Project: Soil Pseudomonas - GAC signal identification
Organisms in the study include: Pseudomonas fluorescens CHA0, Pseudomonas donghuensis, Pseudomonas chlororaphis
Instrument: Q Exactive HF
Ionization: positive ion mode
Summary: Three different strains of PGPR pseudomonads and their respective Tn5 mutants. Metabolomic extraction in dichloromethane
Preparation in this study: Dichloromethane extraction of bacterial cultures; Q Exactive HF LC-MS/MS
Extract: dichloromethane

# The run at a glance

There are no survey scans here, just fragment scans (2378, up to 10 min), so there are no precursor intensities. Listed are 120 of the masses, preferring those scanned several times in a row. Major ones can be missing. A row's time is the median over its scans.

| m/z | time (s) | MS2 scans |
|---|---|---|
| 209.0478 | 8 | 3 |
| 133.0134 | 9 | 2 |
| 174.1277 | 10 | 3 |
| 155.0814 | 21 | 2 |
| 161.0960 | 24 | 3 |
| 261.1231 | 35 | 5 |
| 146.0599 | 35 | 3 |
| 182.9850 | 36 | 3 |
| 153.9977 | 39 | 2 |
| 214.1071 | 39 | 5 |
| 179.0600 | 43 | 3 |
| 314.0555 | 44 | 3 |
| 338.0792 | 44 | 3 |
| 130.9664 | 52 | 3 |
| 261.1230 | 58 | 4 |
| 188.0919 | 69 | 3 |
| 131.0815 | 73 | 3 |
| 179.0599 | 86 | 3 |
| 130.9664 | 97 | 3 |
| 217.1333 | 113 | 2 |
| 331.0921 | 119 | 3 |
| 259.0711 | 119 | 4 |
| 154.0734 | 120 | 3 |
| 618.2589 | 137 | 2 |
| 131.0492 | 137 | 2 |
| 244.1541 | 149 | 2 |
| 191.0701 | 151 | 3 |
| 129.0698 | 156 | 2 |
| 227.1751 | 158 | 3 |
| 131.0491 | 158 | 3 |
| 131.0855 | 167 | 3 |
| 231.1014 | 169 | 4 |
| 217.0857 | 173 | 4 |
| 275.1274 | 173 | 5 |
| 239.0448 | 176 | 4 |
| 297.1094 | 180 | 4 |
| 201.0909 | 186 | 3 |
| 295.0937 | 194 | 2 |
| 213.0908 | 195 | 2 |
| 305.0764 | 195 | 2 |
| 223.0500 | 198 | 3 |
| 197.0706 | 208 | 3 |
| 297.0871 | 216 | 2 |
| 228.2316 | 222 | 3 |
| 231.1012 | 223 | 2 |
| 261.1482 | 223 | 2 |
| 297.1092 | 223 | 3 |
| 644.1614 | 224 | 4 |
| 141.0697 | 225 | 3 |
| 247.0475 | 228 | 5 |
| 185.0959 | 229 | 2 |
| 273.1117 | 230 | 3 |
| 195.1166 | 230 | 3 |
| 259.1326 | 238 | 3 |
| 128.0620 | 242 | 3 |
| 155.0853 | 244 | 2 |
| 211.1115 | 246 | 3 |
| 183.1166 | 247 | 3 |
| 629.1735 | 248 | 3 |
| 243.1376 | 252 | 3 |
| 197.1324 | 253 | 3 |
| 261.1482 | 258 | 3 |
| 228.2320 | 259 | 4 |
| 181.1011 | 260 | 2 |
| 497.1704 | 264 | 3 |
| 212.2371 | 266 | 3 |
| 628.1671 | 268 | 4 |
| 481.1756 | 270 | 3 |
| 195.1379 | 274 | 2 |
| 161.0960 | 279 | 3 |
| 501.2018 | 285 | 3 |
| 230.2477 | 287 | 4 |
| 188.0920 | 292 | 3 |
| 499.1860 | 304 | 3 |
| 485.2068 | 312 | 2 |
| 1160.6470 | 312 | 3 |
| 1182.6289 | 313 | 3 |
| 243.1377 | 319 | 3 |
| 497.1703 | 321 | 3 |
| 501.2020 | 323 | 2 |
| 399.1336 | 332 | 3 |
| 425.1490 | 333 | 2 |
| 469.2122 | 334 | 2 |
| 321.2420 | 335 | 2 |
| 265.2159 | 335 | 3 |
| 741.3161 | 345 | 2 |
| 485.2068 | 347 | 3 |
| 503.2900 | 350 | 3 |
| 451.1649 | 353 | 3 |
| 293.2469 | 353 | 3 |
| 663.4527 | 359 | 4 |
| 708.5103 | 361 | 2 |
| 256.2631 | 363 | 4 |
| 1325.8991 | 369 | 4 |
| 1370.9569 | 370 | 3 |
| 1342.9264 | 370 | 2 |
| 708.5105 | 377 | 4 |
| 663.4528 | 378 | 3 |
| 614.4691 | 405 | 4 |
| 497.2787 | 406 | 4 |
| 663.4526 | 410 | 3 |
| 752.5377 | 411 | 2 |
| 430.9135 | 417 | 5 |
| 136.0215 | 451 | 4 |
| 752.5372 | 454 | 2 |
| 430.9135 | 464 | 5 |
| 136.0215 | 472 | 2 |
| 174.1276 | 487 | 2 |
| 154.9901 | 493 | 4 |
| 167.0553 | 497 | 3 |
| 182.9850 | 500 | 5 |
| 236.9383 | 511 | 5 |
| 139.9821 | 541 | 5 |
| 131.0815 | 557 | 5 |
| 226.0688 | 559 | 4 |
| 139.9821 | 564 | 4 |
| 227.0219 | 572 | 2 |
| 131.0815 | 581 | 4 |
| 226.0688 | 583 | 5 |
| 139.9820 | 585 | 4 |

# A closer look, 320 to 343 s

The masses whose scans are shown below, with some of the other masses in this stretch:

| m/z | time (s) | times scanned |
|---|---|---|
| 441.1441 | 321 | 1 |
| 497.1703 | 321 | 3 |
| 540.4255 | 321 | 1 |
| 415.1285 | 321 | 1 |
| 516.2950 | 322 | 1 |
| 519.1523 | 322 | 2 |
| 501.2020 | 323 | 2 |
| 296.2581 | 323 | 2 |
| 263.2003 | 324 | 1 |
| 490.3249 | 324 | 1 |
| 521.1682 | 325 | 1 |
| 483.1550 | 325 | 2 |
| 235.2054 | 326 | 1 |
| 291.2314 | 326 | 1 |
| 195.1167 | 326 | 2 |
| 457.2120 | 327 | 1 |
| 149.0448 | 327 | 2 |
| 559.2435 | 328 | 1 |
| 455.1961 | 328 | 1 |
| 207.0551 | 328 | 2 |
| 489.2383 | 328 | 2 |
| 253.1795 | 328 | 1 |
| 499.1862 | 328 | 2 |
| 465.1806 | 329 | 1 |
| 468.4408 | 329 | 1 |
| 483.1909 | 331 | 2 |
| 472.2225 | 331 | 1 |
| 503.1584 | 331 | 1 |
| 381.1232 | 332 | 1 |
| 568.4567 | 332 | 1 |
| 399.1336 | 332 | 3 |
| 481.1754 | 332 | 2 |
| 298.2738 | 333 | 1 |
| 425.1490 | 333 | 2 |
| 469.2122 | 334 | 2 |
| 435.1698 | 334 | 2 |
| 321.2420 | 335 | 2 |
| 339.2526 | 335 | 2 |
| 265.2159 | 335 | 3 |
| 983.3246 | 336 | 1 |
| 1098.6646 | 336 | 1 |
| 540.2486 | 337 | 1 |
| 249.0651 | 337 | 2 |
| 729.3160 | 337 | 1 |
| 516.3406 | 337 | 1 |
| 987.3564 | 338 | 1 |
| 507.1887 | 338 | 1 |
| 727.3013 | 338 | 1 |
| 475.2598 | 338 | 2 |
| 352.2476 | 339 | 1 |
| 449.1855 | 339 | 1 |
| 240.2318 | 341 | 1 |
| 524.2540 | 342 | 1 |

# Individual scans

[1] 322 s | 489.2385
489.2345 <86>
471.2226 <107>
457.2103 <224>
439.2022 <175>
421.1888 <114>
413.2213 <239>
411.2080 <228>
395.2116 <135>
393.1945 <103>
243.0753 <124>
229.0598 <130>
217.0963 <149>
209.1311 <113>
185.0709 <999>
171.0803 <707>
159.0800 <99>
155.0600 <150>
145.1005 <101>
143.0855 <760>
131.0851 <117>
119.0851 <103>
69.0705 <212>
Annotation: Ion formula probably C29H33N2O5+. Confidence 0.79.
Peak formulas, by exact mass:
69.0705 = C5H9+
119.0851 = C9H11+
131.0851 = C10H11+
143.0855 = C11H11+
145.1005 = C11H13+
155.0600 = C10H7N2+
159.0800 = C11H11O+
171.0803 = C12H11O+
185.0709 = C11H9N2O+
393.1945 = C24H27NO4+•
395.2116 = C27H27N2O+ (C2H6O4 lost)
411.2080 = C27H27N2O2+ (C2H6O3 lost)
421.1888 = C25H27NO5+•
439.2022 = C28H27N2O3+
489.2345 = precursor

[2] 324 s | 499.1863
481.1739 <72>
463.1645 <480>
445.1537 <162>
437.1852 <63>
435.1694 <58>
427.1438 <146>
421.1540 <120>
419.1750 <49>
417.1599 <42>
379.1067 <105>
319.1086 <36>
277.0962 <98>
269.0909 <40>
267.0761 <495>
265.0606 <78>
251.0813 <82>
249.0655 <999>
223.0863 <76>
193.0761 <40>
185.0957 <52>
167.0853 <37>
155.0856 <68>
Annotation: Ion formula probably C29H27N2O6+. Confidence 0.77.
Peak formulas, by exact mass:
155.0856 = C12H11+
185.0957 = C13H13O+
193.0761 = C13H9N2+
223.0863 = C14H11N2O+
249.0655 = C15H9N2O2+
251.0813 = C15H11N2O2+
265.0606 = C15H9N2O3+
267.0761 = C15H11N2O3+
417.1599 = C28H21N2O2+
419.1750 = C28H23N2O2+ (CH4O4 lost)
421.1540 = C27H21N2O3+ (C2H6O3 lost)
427.1438 = C29H19N2O2+
437.1852 = C28H25N2O3+ (CH2O3 lost)
445.1537 = C26H23NO6+•
463.1645 = C29H23N2O4+ (2 H2O lost)

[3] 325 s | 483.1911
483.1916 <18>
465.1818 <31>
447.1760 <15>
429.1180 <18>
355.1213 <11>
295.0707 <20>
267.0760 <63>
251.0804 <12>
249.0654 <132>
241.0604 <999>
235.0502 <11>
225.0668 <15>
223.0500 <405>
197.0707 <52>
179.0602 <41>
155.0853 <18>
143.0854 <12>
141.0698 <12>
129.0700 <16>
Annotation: Ion formula probably C29H27N2O5+. Another ion of the same compound would help confirm this. Confidence 0.50.
Peak formulas, by exact mass:
179.0602 = C12H7N2+
197.0707 = C12H9N2O+
223.0500 = C13H7N2O2+
241.0604 = C13H9N2O3+
249.0654 = C15H9N2O2+
267.0760 = C15H11N2O3+
483.1916 = precursor

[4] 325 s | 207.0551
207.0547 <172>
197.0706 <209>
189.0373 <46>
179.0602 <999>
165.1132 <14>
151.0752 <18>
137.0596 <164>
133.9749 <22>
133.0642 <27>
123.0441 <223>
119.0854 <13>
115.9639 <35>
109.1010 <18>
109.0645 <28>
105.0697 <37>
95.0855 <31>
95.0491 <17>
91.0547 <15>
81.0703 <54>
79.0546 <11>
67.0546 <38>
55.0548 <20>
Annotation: [M+H-H2O]+ of C13H8N2O2, probably phenazine-1-carboxylic acid, O=C(O)c1cccc2nc3ccccc3nc12. This scan alone may not settle the call. Confidence 0.79.
Peak formulas, by exact mass:
179.0602 = C12H7N2+ (CO lost)
207.0547 = precursor
Chance of each structure for C13H8N2O2 [M+H-H2O]+:
phenazine-1-carboxylic acid, O=C(O)c1cccc2nc3ccccc3nc12 (0.79)
not listed (0.21)

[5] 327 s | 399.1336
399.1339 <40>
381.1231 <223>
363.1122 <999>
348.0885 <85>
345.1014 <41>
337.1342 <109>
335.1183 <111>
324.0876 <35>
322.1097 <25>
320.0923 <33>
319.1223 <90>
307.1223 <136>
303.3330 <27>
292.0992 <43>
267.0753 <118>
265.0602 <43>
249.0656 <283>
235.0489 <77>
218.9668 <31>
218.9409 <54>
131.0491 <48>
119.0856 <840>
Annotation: C24H19N2O4+; most likely C24H18N2O4 as [M+H]+. No structure assigned. Confidence 0.96.
Peak formulas, by exact mass:
119.0856 = C9H11+
131.0491 = C9H7O+
249.0656 = C15H9N2O2+
265.0602 = C15H9N2O3+
335.1183 = C23H15N2O+ (CH2O2 + H2O lost)
337.1342 = C23H17N2O+ (CH2O3 lost)
363.1122 = C24H15N2O2+ (2 H2O lost)
381.1231 = C24H17N2O3+ (H2O lost)
399.1339 = precursor

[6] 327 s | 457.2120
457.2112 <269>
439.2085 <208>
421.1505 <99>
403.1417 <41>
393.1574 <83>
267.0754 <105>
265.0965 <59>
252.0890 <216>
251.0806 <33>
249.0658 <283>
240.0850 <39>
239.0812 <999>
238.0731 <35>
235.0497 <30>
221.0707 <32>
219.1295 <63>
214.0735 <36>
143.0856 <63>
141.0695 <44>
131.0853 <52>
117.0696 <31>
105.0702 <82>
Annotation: Ion formula probably C28H29N2O4+. This scan alone may not settle the call. Confidence 0.69.
Peak formulas, by exact mass:
105.0702 = C8H9+
131.0853 = C10H11+
141.0695 = C11H9+
143.0856 = C11H11+
239.0812 = C14H11N2O2+
249.0658 = C15H9N2O2+
252.0890 = C15H12N2O2+•
265.0965 = C16H13N2O2+
457.2112 = precursor

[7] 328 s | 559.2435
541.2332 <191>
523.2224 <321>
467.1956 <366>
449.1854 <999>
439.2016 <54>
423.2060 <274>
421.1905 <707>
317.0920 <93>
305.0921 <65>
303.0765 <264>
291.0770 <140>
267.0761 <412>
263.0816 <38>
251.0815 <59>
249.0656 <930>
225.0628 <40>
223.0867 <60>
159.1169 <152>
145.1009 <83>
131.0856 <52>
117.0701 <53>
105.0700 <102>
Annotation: C32H35N2O7+; most likely C32H34N2O7 as [M+H]+. No structure assigned. Confidence 0.79.
Peak formulas, by exact mass:
105.0700 = C8H9+
117.0701 = C9H9+
131.0856 = C10H11+
145.1009 = C11H13+
159.1169 = C12H15+
223.0867 = C14H11N2O+
249.0656 = C15H9N2O2+
251.0815 = C15H11N2O2+
267.0761 = C15H11N2O3+
291.0770 = C17H11N2O3+
303.0765 = C18H11N2O3+
305.0921 = C18H13N2O3+
317.0920 = C19H13N2O3+
421.1905 = C28H25N2O2+
423.2060 = C28H27N2O2+
439.2016 = C28H27N2O3+
449.1854 = C29H25N2O3+
467.1956 = C26H29NO7+•
523.2224 = C32H31N2O5+ (2 H2O lost)
541.2332 = C32H33N2O6+ (H2O lost)

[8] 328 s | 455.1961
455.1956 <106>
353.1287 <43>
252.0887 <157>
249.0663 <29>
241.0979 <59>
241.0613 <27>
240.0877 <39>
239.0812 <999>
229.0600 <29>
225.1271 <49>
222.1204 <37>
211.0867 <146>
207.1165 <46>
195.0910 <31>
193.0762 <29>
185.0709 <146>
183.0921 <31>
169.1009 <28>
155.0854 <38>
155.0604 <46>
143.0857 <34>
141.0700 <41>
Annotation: Ion formula probably C28H27N2O4+. Confidence 0.60.
Peak formulas, by exact mass:
141.0700 = C11H9+
155.0604 = C10H7N2+
185.0709 = C11H9N2O+
207.1165 = C16H15+
211.0867 = C13H11N2O+
225.1271 = C16H17O+
239.0812 = C14H11N2O2+
241.0979 = C14H13N2O2+
252.0887 = C15H12N2O2+•
353.1287 = C23H17N2O2+
455.1956 = precursor

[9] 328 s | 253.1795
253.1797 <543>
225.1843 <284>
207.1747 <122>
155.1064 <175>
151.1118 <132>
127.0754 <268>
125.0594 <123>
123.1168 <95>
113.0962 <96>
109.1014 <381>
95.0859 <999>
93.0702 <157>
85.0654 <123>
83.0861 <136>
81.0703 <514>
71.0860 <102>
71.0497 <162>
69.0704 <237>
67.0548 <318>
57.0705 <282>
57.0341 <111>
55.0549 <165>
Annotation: Composition C15H25O3+; not identified further. Confidence 0.94.
Peak formulas, by exact mass:
55.0549 = C4H7+
57.0341 = C3H5O+
57.0705 = C4H9+
67.0548 = C5H7+
69.0704 = C5H9+
71.0497 = C4H7O+
71.0860 = C5H11+
81.0703 = C6H9+
83.0861 = C6H11+
85.0654 = C5H9O+
93.0702 = C7H9+
95.0859 = C7H11+
109.1014 = C8H13+
113.0962 = C7H13O+
123.1168 = C9H15+
125.0594 = C7H9O2+
127.0754 = C7H11O2+
151.1118 = C10H15O+
155.1064 = C9H15O2+ (C6H10O lost)
207.1747 = C14H23O+ (CH2O2 lost)
225.1843 = C14H25O2+ (CO lost)
253.1797 = precursor

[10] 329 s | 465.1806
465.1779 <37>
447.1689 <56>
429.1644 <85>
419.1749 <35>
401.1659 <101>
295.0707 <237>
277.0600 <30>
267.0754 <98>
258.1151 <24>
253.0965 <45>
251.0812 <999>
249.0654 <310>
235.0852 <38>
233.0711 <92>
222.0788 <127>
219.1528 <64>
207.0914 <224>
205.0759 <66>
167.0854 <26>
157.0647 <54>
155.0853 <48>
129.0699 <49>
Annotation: Ion formula probably C29H25N2O4+. Confidence 0.51.
Peak formulas, by exact mass:
129.0699 = C10H9+
155.0853 = C12H11+
157.0647 = C11H9O+
205.0759 = C14H9N2+
207.0914 = C14H11N2+
222.0788 = C14H10N2O+•
233.0711 = C15H9N2O+
249.0654 = C15H9N2O2+
251.0812 = C15H11N2O2+
253.0965 = C15H13N2O2+
295.0707 = C16H11N2O4+
401.1659 = C28H21N2O+ (CH2O2 + H2O lost)
465.1779 = precursor

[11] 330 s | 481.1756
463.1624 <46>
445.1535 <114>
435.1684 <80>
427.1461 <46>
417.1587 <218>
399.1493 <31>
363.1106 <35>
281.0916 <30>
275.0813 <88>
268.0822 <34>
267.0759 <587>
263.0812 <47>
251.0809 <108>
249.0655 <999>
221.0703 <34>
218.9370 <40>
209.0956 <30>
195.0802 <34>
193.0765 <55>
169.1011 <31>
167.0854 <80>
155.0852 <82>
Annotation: C29H25N2O5+; most likely C29H24N2O5 as [M+H]+. No structure assigned. Confidence 0.85.
Peak formulas, by exact mass:
155.0852 = C12H11+
167.0854 = C13H11+
193.0765 = C13H9N2+
249.0655 = C15H9N2O2+
251.0809 = C15H11N2O2+
263.0812 = C16H11N2O2+
267.0759 = C15H11N2O3+
275.0813 = C17H11N2O2+
417.1587 = C25H23NO5+•

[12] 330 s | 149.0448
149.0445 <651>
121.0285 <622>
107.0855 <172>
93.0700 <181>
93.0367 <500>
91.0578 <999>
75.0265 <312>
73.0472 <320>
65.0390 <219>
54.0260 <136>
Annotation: Unassigned.

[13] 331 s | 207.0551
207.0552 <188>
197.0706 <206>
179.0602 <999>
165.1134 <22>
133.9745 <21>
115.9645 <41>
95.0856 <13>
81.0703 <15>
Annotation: phenazine-1-carboxylic acid, O=C(O)c1cccc2nc3ccccc3nc12; C13H8N2O2, [M+H-H2O]+. No standard was run. Confidence 0.96.
Peak formulas, by exact mass:
179.0602 = C12H7N2+ (CO lost)
207.0552 = precursor
Chance of each structure for C13H8N2O2 [M+H-H2O]+:
phenazine-1-carboxylic acid, O=C(O)c1cccc2nc3ccccc3nc12 (0.96)
not listed (0.04)

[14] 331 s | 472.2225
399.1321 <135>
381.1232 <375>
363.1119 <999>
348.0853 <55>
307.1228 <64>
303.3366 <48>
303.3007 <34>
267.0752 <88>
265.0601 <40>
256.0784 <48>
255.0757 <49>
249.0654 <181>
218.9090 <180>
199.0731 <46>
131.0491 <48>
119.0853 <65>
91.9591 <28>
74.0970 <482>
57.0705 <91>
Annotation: Fragments with one fitting formula: 119.0853 C9H11+, 74.0970 C4H12N+.

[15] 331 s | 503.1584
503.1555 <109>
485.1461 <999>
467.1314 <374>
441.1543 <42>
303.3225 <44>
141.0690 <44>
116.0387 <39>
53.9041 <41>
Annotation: Appears at about the same time as scan 11, and the two masses fit one molecule, C29H24N2O5, as [M+H]+ there and [M+Na]+ here. That would make the ion C29H24N2NaO5+.

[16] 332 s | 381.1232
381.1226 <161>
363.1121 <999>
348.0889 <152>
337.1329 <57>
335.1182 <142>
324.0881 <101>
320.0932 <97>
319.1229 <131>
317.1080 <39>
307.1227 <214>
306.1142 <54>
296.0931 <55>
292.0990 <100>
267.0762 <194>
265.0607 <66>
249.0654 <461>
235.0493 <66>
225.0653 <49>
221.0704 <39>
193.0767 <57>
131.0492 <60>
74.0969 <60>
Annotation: Comes out with scan 5, and the two masses fit one molecule, C24H18N2O4, as [M+H]+ there and [M+H-H2O]+ here. The ion is then C24H17N2O3+.
Peak formulas, by exact mass:
131.0492 = C9H7O+
193.0767 = C13H9N2+
225.0653 = C13H9N2O2+
249.0654 = C15H9N2O2+
265.0607 = C15H9N2O3+
267.0762 = C15H11N2O3+
307.1227 = C22H15N2+ (C2H2O3 lost)
319.1229 = C23H15N2+ (CH2O3 lost)
335.1182 = C23H15N2O+ (CH2O2 lost)
337.1329 = C23H17N2O+ (CO2 lost)
348.0889 = C23H12N2O2+•
363.1121 = C24H15N2O2+ (H2O lost)
381.1226 = precursor

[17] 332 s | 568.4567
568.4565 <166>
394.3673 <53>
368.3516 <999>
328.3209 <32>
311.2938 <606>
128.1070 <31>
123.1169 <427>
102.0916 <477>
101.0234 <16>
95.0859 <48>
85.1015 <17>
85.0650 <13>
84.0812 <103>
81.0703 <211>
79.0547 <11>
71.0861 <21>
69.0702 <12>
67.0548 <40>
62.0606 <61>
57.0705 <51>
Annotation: C33H62NO6+; most likely C33H61NO6 as [M+H]+. No structure assigned. Confidence 0.97. Likely class: Fatty Acyls.
Peak formulas, by exact mass:
57.0705 = C4H9+
62.0606 = C2H8NO+
81.0703 = C6H9+
84.0812 = C5H10N+
95.0859 = C7H11+
102.0916 = C5H12NO+
123.1169 = C9H15+
311.2938 = C20H39O2+
368.3516 = C23H46NO2+
394.3673 = C25H48NO2+
568.4565 = precursor
Chance of each structure for C33H61NO6 [M+H]+:
CCCCCCCCCCCCCCCCCC(=O)OCCN1C(C)(C)CC(OC(=O)CCC(=O)O)CC1(C)C (in silico) (0.22)
not listed (0.78)

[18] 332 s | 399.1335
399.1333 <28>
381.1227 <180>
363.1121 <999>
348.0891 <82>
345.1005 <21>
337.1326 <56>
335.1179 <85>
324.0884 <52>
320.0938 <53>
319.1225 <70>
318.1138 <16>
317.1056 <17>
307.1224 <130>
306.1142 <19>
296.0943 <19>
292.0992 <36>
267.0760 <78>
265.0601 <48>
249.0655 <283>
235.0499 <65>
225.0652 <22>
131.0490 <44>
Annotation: C24H19N2O4+; most likely C24H18N2O4 as [M+H]+. No structure assigned.

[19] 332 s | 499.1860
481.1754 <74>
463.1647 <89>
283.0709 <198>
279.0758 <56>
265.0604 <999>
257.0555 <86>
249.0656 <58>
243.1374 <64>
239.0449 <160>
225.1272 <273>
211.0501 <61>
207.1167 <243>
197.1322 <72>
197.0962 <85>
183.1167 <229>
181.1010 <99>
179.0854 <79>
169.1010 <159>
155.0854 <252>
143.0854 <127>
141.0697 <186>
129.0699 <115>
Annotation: Ion formula probably C29H27N2O6+. Confidence 0.77.
Peak formulas, by exact mass:
129.0699 = C10H9+
141.0697 = C11H9+
143.0854 = C11H11+
155.0854 = C12H11+
169.1010 = C13H13+
179.0854 = C14H11+
181.1010 = C14H13+
183.1167 = C14H15+
197.0962 = C14H13O+
197.1322 = C15H17+
207.1167 = C16H15+
211.0501 = C12H7N2O2+
225.1272 = C16H17O+
239.0449 = C13H7N2O3+
243.1374 = C16H19O2+
249.0656 = C15H9N2O2+
257.0555 = C13H9N2O4+
265.0604 = C15H9N2O3+
279.0758 = C16H11N2O3+
283.0709 = C15H11N2O4+
463.1647 = C29H23N2O4+ (2 H2O lost)
481.1754 = C29H25N2O5+ (H2O lost)

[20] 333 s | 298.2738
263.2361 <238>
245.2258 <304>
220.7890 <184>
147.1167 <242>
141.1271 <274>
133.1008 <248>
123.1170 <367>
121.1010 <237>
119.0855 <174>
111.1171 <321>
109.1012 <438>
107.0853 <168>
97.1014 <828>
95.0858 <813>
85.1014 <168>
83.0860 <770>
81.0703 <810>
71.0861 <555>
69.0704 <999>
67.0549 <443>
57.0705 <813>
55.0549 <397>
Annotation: Composition C18H36NO2+; not identified further. Confidence 1.00.
Peak formulas, by exact mass:
55.0549 = C4H7+
57.0705 = C4H9+
67.0549 = C5H7+
69.0704 = C5H9+
71.0861 = C5H11+
81.0703 = C6H9+
83.0860 = C6H11+
85.1014 = C6H13+
95.0858 = C7H11+
97.1014 = C7H13+
107.0853 = C8H11+
109.1012 = C8H13+
111.1171 = C8H15+
119.0855 = C9H11+
121.1010 = C9H13+
123.1170 = C9H15+
133.1008 = C10H13+
141.1271 = C9H17O+
147.1167 = C11H15+
245.2258 = C18H29+ (2 H2O + NH3 lost)

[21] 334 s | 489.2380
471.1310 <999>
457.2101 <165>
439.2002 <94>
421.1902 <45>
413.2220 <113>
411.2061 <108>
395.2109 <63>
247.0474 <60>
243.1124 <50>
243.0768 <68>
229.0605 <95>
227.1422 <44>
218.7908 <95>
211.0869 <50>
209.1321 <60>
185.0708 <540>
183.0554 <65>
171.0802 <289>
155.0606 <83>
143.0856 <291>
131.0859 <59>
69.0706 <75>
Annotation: Ion formula probably C29H33N2O5+. Confidence 0.79.
Peak formulas, by exact mass:
69.0706 = C5H9+
131.0859 = C10H11+
143.0856 = C11H11+
155.0606 = C10H7N2+
171.0802 = C12H11O+
183.0554 = C11H7N2O+
185.0708 = C11H9N2O+
209.1321 = C16H17+
211.0869 = C13H11N2O+
229.0605 = C12H9N2O3+
243.0768 = C13H11N2O3+
243.1124 = C14H15N2O2+
411.2061 = C27H27N2O2+ (C2H6O3 lost)
413.2220 = C27H29N2O2+ (C2H4O3 lost)

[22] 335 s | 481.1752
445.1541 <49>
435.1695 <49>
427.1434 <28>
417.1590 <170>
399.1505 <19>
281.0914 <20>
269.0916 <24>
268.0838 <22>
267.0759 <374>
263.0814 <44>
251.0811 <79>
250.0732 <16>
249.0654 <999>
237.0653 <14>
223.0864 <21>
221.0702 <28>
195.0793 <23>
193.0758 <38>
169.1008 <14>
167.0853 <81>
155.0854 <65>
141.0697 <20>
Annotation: C29H25N2O5+; most likely C29H24N2O5 as [M+H]+. No structure assigned. Confidence 0.86.
Peak formulas, by exact mass:
155.0854 = C12H11+
167.0853 = C13H11+
249.0654 = C15H9N2O2+
251.0811 = C15H11N2O2+
263.0814 = C16H11N2O2+
267.0759 = C15H11N2O3+
417.1590 = C28H21N2O2+ (CH2O2 + H2O lost)
445.1541 = C29H21N2O3+ (2 H2O lost)

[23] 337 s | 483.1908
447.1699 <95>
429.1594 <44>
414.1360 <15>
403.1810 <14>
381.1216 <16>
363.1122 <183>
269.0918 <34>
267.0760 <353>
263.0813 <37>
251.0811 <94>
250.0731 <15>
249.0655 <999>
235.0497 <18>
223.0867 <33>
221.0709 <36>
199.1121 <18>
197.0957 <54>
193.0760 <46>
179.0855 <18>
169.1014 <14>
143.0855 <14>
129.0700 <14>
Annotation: Ion formula probably C29H27N2O5+. Another ion of the same compound would help confirm this. Confidence 0.70.
Peak formulas, by exact mass:
193.0760 = C13H9N2+
197.0957 = C14H13O+
249.0655 = C15H9N2O2+
251.0811 = C15H11N2O2+
267.0760 = C15H11N2O3+
363.1122 = C24H15N2O2+
429.1594 = C29H21N2O2+ (3 H2O lost)
447.1699 = C29H23N2O3+ (2 H2O lost)

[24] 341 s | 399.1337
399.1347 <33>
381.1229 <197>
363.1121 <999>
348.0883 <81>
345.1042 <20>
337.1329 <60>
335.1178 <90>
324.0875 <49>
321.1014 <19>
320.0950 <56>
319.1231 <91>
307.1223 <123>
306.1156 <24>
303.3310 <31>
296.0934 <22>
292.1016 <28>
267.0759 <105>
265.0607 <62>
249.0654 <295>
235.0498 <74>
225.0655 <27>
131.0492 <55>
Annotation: C24H19N2O4+; most likely C24H18N2O4 as [M+H]+. No structure assigned.

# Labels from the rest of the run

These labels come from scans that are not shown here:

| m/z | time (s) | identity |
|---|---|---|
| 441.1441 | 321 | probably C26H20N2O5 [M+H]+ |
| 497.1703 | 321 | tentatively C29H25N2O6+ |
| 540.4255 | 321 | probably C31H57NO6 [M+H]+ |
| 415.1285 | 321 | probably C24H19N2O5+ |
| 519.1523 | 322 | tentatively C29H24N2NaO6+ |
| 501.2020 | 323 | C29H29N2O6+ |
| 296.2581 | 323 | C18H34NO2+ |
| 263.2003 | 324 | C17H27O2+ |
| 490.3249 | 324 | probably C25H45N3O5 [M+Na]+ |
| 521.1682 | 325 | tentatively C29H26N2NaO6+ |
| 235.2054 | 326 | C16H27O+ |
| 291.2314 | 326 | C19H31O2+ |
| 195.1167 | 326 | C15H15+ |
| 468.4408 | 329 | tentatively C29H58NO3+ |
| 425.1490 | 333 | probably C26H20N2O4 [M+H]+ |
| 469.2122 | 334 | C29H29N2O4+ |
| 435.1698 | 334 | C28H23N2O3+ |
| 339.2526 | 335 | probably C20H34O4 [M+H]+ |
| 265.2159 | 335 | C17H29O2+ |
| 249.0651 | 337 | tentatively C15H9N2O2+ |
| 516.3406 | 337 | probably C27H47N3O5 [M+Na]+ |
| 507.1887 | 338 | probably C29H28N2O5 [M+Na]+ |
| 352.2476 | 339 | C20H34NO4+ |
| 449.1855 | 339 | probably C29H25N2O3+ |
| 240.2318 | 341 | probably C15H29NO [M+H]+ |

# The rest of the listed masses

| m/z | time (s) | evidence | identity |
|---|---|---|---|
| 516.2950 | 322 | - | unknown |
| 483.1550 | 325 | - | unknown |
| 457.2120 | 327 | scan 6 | tentatively C28H29N2O4+ |
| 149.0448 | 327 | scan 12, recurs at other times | unknown (perhaps background, or a peak's tail) |
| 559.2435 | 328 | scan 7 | probably C32H34N2O7 [M+H]+ |
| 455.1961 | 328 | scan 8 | tentatively C28H27N2O4+ |
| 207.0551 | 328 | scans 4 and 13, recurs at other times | likely phenazine-1-carboxylic acid, C13H8N2O2 [M+H-H2O]+ (perhaps background, or a peak's tail) |
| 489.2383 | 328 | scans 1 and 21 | tentatively C29H33N2O5+ |
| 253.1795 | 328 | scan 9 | C15H25O3+ |
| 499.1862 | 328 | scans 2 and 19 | tentatively C29H27N2O6+ |
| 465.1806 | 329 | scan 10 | tentatively C29H25N2O4+ |
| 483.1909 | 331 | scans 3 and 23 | tentatively C29H27N2O5+ |
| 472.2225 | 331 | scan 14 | unknown |
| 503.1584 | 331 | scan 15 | tentatively C29H24N2NaO5+ |
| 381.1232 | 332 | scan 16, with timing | probably [M+H-H2O]+ of the molecule that gives 399.1336 (C24H18N2O4) |
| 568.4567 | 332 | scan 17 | probably C33H61NO6 [M+H]+ |
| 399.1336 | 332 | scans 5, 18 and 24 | probably C24H18N2O4 [M+H]+ |
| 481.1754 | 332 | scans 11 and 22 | probably C29H24N2O5 [M+H]+ |
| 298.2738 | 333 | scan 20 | C18H36NO2+ |
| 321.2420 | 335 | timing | probably [M+H-H2O]+ of the molecule that gives 339.2526 (C20H34O4) |
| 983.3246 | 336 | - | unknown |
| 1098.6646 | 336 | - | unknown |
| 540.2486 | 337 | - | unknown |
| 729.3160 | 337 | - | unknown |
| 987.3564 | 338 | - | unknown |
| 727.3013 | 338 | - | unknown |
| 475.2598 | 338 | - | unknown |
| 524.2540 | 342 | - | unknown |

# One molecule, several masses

- At 332 s, 2 masses probably come from one molecule, C24H18N2O4: 399.1336 [M+H]+ and 381.1232 [M+H-H2O]+.
- At 335 s, 2 masses probably come from one molecule, C20H34O4: 339.2526 [M+H]+ and 321.2420 [M+H-H2O]+.